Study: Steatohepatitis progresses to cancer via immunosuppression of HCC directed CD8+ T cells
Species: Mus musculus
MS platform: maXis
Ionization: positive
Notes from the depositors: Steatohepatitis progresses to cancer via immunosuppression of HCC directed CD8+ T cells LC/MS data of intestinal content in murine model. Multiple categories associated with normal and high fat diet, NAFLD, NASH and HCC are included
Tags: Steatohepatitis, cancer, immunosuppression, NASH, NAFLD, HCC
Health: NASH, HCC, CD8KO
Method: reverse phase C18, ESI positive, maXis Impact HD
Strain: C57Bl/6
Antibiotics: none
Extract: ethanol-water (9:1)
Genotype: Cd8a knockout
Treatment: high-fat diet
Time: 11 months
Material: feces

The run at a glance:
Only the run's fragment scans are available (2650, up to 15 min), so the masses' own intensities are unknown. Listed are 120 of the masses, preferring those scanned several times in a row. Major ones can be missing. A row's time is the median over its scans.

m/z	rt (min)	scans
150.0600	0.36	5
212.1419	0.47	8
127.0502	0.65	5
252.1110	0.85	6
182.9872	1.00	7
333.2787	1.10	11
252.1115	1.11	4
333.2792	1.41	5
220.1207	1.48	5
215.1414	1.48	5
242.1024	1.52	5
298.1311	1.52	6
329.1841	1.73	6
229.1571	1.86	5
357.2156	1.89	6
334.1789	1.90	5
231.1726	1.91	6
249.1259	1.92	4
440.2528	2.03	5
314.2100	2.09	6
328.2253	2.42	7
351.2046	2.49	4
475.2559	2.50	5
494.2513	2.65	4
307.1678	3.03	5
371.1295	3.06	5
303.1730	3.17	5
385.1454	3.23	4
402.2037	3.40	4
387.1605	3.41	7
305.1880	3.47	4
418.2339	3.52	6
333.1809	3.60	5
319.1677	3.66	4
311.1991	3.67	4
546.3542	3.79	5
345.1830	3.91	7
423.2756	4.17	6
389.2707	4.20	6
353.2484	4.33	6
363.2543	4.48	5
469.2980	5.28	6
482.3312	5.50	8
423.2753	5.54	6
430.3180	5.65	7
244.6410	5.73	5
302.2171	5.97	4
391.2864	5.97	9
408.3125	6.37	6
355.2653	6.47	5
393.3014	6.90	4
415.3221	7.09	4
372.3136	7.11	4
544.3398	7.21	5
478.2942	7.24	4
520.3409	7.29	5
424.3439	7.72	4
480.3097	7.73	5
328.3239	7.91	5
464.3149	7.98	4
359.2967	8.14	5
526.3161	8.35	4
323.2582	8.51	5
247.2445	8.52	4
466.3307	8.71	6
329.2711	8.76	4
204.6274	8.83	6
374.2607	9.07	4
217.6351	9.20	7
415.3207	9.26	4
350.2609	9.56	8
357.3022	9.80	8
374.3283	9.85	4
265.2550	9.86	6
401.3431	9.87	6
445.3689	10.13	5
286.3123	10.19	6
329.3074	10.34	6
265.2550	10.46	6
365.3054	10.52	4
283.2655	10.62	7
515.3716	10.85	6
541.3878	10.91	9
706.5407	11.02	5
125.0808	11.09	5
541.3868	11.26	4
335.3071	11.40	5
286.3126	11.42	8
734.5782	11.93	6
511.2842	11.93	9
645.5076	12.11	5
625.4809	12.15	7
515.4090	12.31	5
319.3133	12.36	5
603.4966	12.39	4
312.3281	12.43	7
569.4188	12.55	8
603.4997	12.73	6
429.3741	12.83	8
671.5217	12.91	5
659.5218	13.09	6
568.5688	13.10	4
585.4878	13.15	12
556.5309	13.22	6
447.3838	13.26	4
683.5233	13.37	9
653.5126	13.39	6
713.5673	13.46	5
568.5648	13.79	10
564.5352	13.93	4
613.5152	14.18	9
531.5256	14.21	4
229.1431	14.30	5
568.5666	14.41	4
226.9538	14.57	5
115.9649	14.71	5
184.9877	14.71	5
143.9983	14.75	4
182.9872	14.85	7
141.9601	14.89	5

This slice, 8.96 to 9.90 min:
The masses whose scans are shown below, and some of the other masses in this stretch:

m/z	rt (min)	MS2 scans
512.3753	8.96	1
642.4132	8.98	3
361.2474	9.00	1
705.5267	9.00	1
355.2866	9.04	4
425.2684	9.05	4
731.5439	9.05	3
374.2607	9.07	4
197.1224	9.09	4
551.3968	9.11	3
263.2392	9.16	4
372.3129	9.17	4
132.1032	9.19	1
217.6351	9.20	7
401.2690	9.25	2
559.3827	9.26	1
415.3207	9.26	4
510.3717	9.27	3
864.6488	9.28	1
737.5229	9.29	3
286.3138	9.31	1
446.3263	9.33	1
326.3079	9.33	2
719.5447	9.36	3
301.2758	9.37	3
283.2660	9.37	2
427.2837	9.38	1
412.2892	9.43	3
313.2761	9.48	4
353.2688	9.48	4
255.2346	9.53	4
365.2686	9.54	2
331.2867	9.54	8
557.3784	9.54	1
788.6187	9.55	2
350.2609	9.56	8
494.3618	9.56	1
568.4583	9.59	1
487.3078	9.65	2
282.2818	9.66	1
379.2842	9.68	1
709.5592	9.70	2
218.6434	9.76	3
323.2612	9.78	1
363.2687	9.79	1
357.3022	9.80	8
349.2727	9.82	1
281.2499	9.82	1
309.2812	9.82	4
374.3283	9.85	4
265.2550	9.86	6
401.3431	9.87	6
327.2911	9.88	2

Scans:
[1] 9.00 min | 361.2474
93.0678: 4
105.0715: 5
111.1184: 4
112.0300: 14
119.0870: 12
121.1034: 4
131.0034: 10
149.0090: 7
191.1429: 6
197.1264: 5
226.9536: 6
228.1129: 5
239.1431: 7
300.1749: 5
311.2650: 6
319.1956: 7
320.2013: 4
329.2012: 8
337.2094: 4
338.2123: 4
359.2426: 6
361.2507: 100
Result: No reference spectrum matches. No confident formula. Fragments with one fitting formula: 121.1034 C9H13+, 111.1184 C8H15+.

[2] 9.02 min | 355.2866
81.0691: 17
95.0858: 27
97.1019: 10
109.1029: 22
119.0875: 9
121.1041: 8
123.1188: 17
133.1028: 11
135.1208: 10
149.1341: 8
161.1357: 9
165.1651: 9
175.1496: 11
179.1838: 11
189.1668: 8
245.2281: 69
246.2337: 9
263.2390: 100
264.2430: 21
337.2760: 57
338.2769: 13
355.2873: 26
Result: Lipid MG 18:2 (C21H38O4, [M+H]+), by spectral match. Belongs to monoacylglycerol.
Peaks:
81.0691 C6H9+
95.0858 C7H11+
97.1019 C7H13+
109.1029 C8H13+
119.0875 C9H11+
123.1188 C9H15+
133.1028 C10H13+
149.1341 C11H17+
165.1651 C12H21+
175.1496 C13H19+
189.1668 C14H21+
245.2281 C18H29+
263.2390 C18H31O+ (loss of C3H8O3)
337.2760 C21H37O3+ (loss of H2O)
355.2873 C21H39O4+ precursor

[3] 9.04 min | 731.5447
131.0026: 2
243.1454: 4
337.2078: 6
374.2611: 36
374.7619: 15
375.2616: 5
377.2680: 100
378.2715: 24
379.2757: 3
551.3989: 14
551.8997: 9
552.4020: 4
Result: Elutes with scan 2, and together they fit one molecule, C21H38O4, as [M+H]+ there and [2M+Na]+ here. That would make the ion C42H76NaO8+.

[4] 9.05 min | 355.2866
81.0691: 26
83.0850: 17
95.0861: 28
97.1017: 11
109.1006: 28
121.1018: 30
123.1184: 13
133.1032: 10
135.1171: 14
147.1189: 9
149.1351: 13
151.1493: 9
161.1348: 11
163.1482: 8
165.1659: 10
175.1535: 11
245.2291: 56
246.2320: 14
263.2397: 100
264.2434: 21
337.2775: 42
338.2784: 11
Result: Lipid MG 18:2 (C21H38O4, [M+H]+), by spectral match. (monoacylglycerol).
Peaks:
81.0691 C6H9+
83.0850 C6H11+
95.0861 C7H11+
97.1017 C7H13+
109.1006 C8H13+
121.1018 C9H13+
123.1184 C9H15+
133.1032 C10H13+
135.1171 C10H15+
147.1189 C11H15+
149.1351 C11H17+
151.1493 C11H19+
161.1348 C12H17+
163.1482 C12H19+
165.1659 C12H21+
245.2291 C18H29+
263.2397 C18H31O+ (loss of C3H8O3)

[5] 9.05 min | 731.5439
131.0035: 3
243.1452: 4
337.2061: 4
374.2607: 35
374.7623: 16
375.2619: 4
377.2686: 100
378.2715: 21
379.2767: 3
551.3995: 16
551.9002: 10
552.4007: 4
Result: Appears at about the same time as scan 2, and the two masses fit one molecule, C21H38O4, as [M+H]+ there and [2M+Na]+ here. The ion is then C42H76NaO8+.

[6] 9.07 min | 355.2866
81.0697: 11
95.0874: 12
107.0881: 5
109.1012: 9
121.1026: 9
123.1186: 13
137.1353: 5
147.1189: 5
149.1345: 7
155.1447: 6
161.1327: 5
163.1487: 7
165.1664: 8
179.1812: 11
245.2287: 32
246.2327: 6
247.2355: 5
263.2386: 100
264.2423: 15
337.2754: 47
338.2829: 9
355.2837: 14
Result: C21H38O4, seen as [M+H]+: MG 18:2. (monoacylglycerol).
Peaks:
81.0697 C6H9+
95.0874 C7H11+
107.0881 C8H11+
109.1012 C8H13+
121.1026 C9H13+
123.1186 C9H15+
137.1353 C10H17+
147.1189 C11H15+
149.1345 C11H17+
155.1447 C10H19O+
161.1327 C12H17+
163.1487 C12H19+
165.1664 C12H21+
179.1812 C13H23+
245.2287 C18H29+
263.2386 C18H31O+ (loss of C3H8O3)
337.2754 C21H37O3+ (loss of H2O)
355.2837 C21H39O4+ precursor

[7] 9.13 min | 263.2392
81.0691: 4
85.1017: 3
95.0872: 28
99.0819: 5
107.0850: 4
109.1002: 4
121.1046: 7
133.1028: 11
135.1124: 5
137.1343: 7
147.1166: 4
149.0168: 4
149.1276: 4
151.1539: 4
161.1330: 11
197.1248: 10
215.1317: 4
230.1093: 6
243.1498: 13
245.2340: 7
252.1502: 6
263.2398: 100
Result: Ion formula C18H31O+; adduct and structure open. (p = 0.91).
Peaks:
81.0691 C6H9+
85.1017 C6H13+
95.0872 C7H11+
99.0819 C6H11O+
107.0850 C8H11+
109.1002 C8H13+
133.1028 C10H13+
137.1343 C10H17+
147.1166 C11H15+
161.1330 C12H17+
263.2398 C18H31O+ precursor

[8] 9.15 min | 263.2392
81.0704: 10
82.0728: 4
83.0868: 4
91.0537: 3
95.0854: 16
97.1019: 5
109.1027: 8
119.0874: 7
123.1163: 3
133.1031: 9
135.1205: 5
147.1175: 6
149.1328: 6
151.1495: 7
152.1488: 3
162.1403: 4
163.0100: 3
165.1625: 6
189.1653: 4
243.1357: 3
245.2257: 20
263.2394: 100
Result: Ion formula C18H31O+; adduct and structure open. (p = 1.00). Likely class: Fatty Acyls.
Peaks:
81.0704 C6H9+
83.0868 C6H11+
91.0537 C7H7+
95.0854 C7H11+
97.1019 C7H13+
109.1027 C8H13+
119.0874 C9H11+
123.1163 C9H15+
133.1031 C10H13+
147.1175 C11H15+
149.1328 C11H17+
151.1495 C11H19+
189.1653 C14H21+ (loss of C4H10O)
245.2257 C18H29+ (loss of H2O)
263.2394 C18H31O+ precursor

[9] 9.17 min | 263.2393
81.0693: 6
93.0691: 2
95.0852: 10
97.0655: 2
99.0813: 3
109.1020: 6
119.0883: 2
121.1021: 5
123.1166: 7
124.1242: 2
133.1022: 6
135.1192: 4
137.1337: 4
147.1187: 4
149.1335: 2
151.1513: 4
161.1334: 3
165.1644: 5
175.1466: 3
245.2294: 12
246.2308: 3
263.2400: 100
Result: Ion formula C18H31O+; adduct and structure open. (p = 1.00). Likely class: Fatty Acyls.
Peaks:
81.0693 C6H9+
93.0691 C7H9+
95.0852 C7H11+
97.0655 C6H9O+
99.0813 C6H11O+
109.1020 C8H13+
119.0883 C9H11+
121.1021 C9H13+
123.1166 C9H15+
133.1022 C10H13+
135.1192 C10H15+
137.1337 C10H17+
147.1187 C11H15+
149.1335 C11H17+
161.1334 C12H17+
165.1644 C12H21+ (loss of C6H10O)
245.2294 C18H29+ (loss of H2O)
263.2400 C18H31O+ precursor

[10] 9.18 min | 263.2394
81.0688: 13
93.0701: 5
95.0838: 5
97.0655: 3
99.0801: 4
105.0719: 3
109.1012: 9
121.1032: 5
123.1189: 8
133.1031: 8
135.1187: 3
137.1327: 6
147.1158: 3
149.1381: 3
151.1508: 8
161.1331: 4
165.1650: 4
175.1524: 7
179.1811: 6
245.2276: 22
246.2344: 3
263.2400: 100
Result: Ion formula C18H31O+; adduct and structure open. (p = 1.00). Likely class: Fatty Acyls.
Peaks:
81.0688 C6H9+
93.0701 C7H9+
97.0655 C6H9O+
99.0801 C6H11O+
105.0719 C8H9+
109.1012 C8H13+
121.1032 C9H13+
123.1189 C9H15+
133.1031 C10H13+
135.1187 C10H15+
137.1327 C10H17+
151.1508 C11H19+
161.1331 C12H17+
165.1650 C12H21+ (loss of C6H10O)
179.1811 C13H23+ (loss of C5H8O)
245.2276 C18H29+ (loss of H2O)
263.2400 C18H31O+ precursor

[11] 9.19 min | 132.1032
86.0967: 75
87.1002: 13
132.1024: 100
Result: Likely formula C6H13NO2 ([M+H]+, ion C6H14NO2+). (p = 0.99). Likely class: Carboxylic acids and derivatives.
Chance of each structure for C6H13NO2 [M+H]+:
Leucine, CC(C)CC(N)C(=O)O 25%
Isoleucine, CCC(C)C(N)C(=O)O 8%
other 67%
Peaks:
86.0967 C5H12N+ (loss of CH2O2)
132.1024 C6H14NO2+ precursor

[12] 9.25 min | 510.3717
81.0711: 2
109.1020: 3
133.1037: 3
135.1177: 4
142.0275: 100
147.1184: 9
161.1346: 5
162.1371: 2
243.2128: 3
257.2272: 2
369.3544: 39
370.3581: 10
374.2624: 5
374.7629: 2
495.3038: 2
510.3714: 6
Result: [M+H]+ of C29H52NO4P; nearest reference NCCOP(=O)(O)OC1CCC2(C)C(=CCC3C2CCC2(C)C(C(C)CCCC(C)C)CCC32)C1, or a close isomer.
Peaks:
81.0711 C6H9+
109.1020 C8H13+
133.1037 C10H13+
135.1177 C10H15+
142.0275 C2H9NO4P+
147.1184 C11H15+
161.1346 C12H17+
243.2128 C18H27+
257.2272 C19H29+
369.3544 C27H45+
510.3714 C29H53NO4P+ precursor

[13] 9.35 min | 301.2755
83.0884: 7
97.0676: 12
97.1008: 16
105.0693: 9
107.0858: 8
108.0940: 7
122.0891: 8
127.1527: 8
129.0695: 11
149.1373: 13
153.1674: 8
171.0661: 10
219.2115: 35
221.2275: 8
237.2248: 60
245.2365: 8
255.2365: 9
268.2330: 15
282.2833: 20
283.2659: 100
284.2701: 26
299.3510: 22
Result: Ion formula C18H37O3+; adduct and structure open. (p = 0.91).
Chance of each structure for C18H36O3 [M+H]+:
2-hydroxyoctadecanoate, CCCCCCCCCCCCCCCCC(O)C(=O)O 25%
ethyl 11-hydroxyhexadecanoate, CCCCCC(O)CCCCCCCCCC(=O)OCC 8%
other 67%
Peaks:
97.1008 C7H13+
105.0693 C8H9+
107.0858 C8H11+
219.2115 C16H27+
221.2275 C16H29+
237.2248 C16H29O+
255.2365 C16H31O2+ (loss of C2H6O)
283.2659 C18H35O2+ (loss of H2O)

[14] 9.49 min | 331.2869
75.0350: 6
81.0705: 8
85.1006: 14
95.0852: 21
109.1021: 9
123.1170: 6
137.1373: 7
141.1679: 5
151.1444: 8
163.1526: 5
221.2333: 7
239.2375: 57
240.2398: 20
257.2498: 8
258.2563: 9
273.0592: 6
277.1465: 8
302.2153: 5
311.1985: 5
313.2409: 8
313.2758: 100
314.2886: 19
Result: Level 3: C19H38O4 | [M+H]+ | MG 16:0 or isomer. Alternative with the same formula: Ceratodictyol. Class: monoacylglycerol.
Peaks:
81.0705 C6H9+
85.1006 C6H13+
95.0852 C7H11+
109.1021 C8H13+
123.1170 C9H15+
239.2375 C16H31O+ (loss of C3H8O3)
257.2498 C16H33O2+ (loss of C3H6O2)
313.2758 C19H37O3+ (loss of H2O)

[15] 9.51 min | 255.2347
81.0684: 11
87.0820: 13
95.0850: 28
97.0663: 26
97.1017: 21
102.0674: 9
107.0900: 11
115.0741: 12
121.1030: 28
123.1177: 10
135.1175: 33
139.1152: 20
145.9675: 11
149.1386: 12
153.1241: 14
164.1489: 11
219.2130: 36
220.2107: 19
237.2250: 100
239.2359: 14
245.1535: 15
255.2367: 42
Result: Ion formula C16H31O2+; adduct and structure open. (p = 0.95).
Peaks:
87.0820 C5H11O+
95.0850 C7H11+
97.0663 C6H9O+
97.1017 C7H13+
121.1030 C9H13+
123.1177 C9H15+
135.1175 C10H15+
219.2130 C16H27+ (loss of 2 H2O)
237.2250 C16H29O+ (loss of H2O)
255.2367 C16H31O2+ precursor

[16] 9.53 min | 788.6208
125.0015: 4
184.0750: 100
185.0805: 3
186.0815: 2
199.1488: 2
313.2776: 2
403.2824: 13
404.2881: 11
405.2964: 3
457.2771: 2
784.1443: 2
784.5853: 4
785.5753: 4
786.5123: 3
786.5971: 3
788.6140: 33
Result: Level 3: PC 36:1 | C44H86NO8P | [M+H]+.

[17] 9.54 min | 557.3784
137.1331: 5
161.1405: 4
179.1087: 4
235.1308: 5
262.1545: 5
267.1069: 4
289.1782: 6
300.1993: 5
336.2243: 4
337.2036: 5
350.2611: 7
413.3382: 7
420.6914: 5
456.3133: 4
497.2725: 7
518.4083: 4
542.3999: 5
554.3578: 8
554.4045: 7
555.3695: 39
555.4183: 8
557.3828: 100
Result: Best ion formula, uncertain: C32H54NaO6+. A better scan would help confirm this.

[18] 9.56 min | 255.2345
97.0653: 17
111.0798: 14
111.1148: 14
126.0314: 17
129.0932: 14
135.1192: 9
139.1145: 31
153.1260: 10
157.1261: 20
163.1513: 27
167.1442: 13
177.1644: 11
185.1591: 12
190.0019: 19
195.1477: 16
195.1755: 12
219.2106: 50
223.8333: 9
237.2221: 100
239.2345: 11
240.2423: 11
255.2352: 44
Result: Ion formula C16H31O2+; adduct and structure open. (p = 0.93).
Peaks:
97.0653 C6H9O+
111.0798 C7H11O+
129.0932 C7H13O2+
135.1192 C10H15+
139.1145 C9H15O+
167.1442 C11H19O+ (loss of C5H12O)
177.1644 C13H21+
195.1755 C13H23O+ (loss of C3H8O)
219.2106 C16H27+ (loss of 2 H2O)
237.2221 C16H29O+ (loss of H2O)
255.2352 C16H31O2+ precursor

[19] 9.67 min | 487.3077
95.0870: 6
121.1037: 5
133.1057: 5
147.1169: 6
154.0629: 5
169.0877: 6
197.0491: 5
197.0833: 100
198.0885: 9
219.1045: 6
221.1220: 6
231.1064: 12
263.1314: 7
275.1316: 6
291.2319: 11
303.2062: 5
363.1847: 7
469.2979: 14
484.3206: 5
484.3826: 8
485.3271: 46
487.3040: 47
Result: Ion formula C29H43O6+; adduct and structure open. (p = 0.99).
Peaks:
95.0870 C7H11+
121.1037 C9H13+
147.1169 C11H15+
169.0877 C9H13O3+
197.0833 C10H13O4+
219.1045 C13H15O3+
263.1314 C15H19O4+
275.1316 C16H19O4+
291.2319 C19H31O2+
363.1847 C20H27O6+
469.2979 C29H41O5+ (loss of H2O)
487.3040 C29H43O6+ precursor

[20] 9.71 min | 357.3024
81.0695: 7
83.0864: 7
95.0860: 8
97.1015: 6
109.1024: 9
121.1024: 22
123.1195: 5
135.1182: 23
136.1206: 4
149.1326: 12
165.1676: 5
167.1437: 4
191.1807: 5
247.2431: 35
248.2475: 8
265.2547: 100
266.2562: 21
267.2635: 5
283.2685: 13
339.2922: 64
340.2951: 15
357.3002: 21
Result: Level 3: C21H40O4 | [M+H]+ | MG 18:1 or isomer. (monoacylglycerol).
Peaks:
81.0695 C6H9+
83.0864 C6H11+
95.0860 C7H11+
97.1015 C7H13+
109.1024 C8H13+
121.1024 C9H13+
123.1195 C9H15+
135.1182 C10H15+
149.1326 C11H17+
167.1437 C11H19O+
191.1807 C14H23+
247.2431 C18H31+
265.2547 C18H33O+ (loss of C3H8O3)
283.2685 C18H35O2+ (loss of C3H6O2)
339.2922 C21H39O3+ (loss of H2O)
357.3002 C21H41O4+ precursor

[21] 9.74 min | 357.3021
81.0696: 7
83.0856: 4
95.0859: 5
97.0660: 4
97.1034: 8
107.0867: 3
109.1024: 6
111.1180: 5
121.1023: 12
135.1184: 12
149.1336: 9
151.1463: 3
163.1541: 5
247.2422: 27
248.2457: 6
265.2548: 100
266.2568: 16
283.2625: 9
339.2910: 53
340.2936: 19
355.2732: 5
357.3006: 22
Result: Level 3: C21H40O4 | [M+H]+ | MG 18:1 or isomer. Class: monoacylglycerol.
Peaks:
81.0696 C6H9+
83.0856 C6H11+
95.0859 C7H11+
97.0660 C6H9O+
97.1034 C7H13+
107.0867 C8H11+
109.1024 C8H13+
111.1180 C8H15+
121.1023 C9H13+
135.1184 C10H15+
149.1336 C11H17+
247.2422 C18H31+
265.2548 C18H33O+ (loss of C3H8O3)
283.2625 C18H35O2+ (loss of C3H6O2)
339.2910 C21H39O3+ (loss of H2O)
357.3006 C21H41O4+ precursor

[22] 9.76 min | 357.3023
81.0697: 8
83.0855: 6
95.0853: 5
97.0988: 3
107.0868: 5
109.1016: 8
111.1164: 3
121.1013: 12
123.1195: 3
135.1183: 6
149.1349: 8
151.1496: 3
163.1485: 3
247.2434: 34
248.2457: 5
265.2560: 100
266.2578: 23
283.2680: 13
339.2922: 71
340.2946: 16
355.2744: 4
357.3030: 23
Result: MG 18:1, C21H40O4, [M+H]+ (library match). Belongs to monoacylglycerol.
Peaks:
81.0697 C6H9+
83.0855 C6H11+
95.0853 C7H11+
107.0868 C8H11+
109.1016 C8H13+
111.1164 C8H15+
121.1013 C9H13+
123.1195 C9H15+
135.1183 C10H15+
149.1349 C11H17+
151.1496 C11H19+
163.1485 C12H19+
247.2434 C18H31+
265.2560 C18H33O+ (loss of C3H8O3)
339.2922 C21H39O3+ (loss of H2O)
357.3030 C21H41O4+ precursor

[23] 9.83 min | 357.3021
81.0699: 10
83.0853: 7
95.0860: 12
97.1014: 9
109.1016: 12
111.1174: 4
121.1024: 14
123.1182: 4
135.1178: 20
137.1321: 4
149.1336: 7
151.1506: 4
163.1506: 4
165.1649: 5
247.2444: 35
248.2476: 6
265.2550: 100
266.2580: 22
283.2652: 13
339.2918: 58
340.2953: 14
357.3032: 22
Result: MG 18:1, C21H40O4, [M+H]+ (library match). Compound class: monoacylglycerol.
Peaks:
81.0699 C6H9+
83.0853 C6H11+
95.0860 C7H11+
97.1014 C7H13+
109.1016 C8H13+
111.1174 C8H15+
121.1024 C9H13+
123.1182 C9H15+
135.1178 C10H15+
137.1321 C10H17+
149.1336 C11H17+
151.1506 C11H19+
163.1506 C12H19+
165.1649 C12H21+
247.2444 C18H31+
265.2550 C18H33O+ (loss of C3H8O3)
283.2652 C18H35O2+ (loss of C3H6O2)
339.2918 C21H39O3+ (loss of H2O)
357.3032 C21H41O4+ precursor

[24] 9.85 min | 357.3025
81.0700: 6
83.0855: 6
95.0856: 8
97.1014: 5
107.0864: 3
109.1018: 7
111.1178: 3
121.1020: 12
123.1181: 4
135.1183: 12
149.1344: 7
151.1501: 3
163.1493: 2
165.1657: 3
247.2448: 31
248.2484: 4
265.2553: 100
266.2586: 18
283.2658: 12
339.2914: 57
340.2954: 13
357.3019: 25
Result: [M+H]+ of MG 18:1, C21H40O4; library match, given at the level the spectrum supports. Double-bond position and branching are not determined. Belongs to monoacylglycerol.
Peaks:
81.0700 C6H9+
83.0855 C6H11+
95.0856 C7H11+
97.1014 C7H13+
107.0864 C8H11+
109.1018 C8H13+
111.1178 C8H15+
121.1020 C9H13+
123.1181 C9H15+
135.1183 C10H15+
149.1344 C11H17+
151.1501 C11H19+
163.1493 C12H19+
165.1657 C12H21+
247.2448 C18H31+
265.2553 C18H33O+ (loss of C3H8O3)
283.2658 C18H35O2+ (loss of C3H6O2)
339.2914 C21H39O3+ (loss of H2O)
357.3019 C21H41O4+ precursor

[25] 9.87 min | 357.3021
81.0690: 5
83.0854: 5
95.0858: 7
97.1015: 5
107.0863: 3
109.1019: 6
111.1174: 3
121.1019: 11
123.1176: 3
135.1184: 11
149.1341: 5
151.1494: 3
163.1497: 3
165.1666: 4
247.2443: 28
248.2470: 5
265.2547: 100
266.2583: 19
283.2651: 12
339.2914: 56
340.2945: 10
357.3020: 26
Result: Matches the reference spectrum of MG 18:1: C21H40O4, ion [M+H]+. Class: monoacylglycerol.
Peaks:
81.0690 C6H9+
83.0854 C6H11+
95.0858 C7H11+
97.1015 C7H13+
107.0863 C8H11+
109.1019 C8H13+
111.1174 C8H15+
121.1019 C9H13+
123.1176 C9H15+
135.1184 C10H15+
149.1341 C11H17+
151.1494 C11H19+
163.1497 C12H19+
165.1666 C12H21+
247.2443 C18H31+
265.2547 C18H33O+ (loss of C3H8O3)
283.2651 C18H35O2+ (loss of C3H6O2)
339.2914 C21H39O3+ (loss of H2O)
357.3020 C21H41O4+ precursor

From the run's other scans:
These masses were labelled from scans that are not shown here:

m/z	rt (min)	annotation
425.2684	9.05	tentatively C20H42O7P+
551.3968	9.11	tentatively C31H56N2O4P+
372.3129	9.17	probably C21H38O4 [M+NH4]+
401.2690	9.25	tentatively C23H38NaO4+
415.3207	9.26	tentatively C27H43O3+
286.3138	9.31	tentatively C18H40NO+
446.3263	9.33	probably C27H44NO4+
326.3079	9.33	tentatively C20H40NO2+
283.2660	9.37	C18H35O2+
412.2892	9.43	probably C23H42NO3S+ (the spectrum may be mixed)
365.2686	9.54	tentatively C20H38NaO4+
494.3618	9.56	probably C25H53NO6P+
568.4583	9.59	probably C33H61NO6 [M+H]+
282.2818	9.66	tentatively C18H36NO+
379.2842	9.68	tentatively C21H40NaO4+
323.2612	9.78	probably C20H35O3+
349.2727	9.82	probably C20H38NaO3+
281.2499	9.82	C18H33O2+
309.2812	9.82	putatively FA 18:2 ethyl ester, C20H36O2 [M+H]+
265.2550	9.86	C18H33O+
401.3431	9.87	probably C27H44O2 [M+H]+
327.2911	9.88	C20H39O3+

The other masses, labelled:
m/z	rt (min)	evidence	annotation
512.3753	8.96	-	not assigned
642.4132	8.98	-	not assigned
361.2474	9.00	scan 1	not assigned
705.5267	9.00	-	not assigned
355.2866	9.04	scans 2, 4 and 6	putatively MG 18:2, C21H38O4 [M+H]+
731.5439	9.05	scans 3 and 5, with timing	probably [2M+Na]+ of the molecule that gives 355.2866 (putatively MG 18:2)
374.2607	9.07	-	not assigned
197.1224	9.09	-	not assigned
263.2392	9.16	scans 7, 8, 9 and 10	C18H31O+
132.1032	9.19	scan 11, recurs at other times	probably C6H13NO2 [M+H]+ (perhaps background, or a peak's tail)
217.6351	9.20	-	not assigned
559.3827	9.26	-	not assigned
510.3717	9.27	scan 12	tentatively CC(C)CCCC(C)C1CCC2C3CC=C4CC(OP(=O)(O)OCCN)CCC4(C)C3CCC12C or an isomer, C29H52NO4P [M+H]+
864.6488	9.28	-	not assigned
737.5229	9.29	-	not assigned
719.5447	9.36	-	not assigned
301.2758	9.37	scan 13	C18H37O3+
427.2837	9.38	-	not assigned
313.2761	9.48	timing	probably [M+H-H2O]+ of the molecule that gives 331.2867 (tentatively MG 16:0 or an isomer)
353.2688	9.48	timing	probably [M+Na]+ of the molecule that gives 331.2867 (tentatively MG 16:0 or an isomer)
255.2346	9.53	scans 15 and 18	C16H31O2+
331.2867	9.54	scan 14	tentatively MG 16:0 or an isomer, C19H38O4 [M+H]+
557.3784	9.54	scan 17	tentatively C32H54NaO6+
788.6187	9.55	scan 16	PC 36:1, C44H86NO8P [M+H]+
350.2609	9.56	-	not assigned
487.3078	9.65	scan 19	C29H43O6+
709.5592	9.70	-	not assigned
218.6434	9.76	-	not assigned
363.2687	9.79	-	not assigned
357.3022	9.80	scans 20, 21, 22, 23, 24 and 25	putatively MG 18:1, C21H40O4 [M+H]+
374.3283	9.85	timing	probably [M+NH4]+ of the molecule that gives 357.3022 (putatively MG 18:1)

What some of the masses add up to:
- At 9.04 min, 2 masses probably come from one molecule, putatively MG 18:2 (C21H38O4): 355.2866 [M+H]+ and 731.5439 [2M+Na]+.
- At 9.54 min, 3 masses probably come from one molecule, tentatively MG 16:0 or an isomer (C19H38O4): 331.2867 [M+H]+, 353.2688 [M+Na]+ and 313.2761 [M+H-H2O]+.
- At 9.80 min, 2 masses probably come from one molecule, putatively MG 18:1 (C21H40O4): 357.3022 [M+H]+ and 374.3283 [M+NH4]+.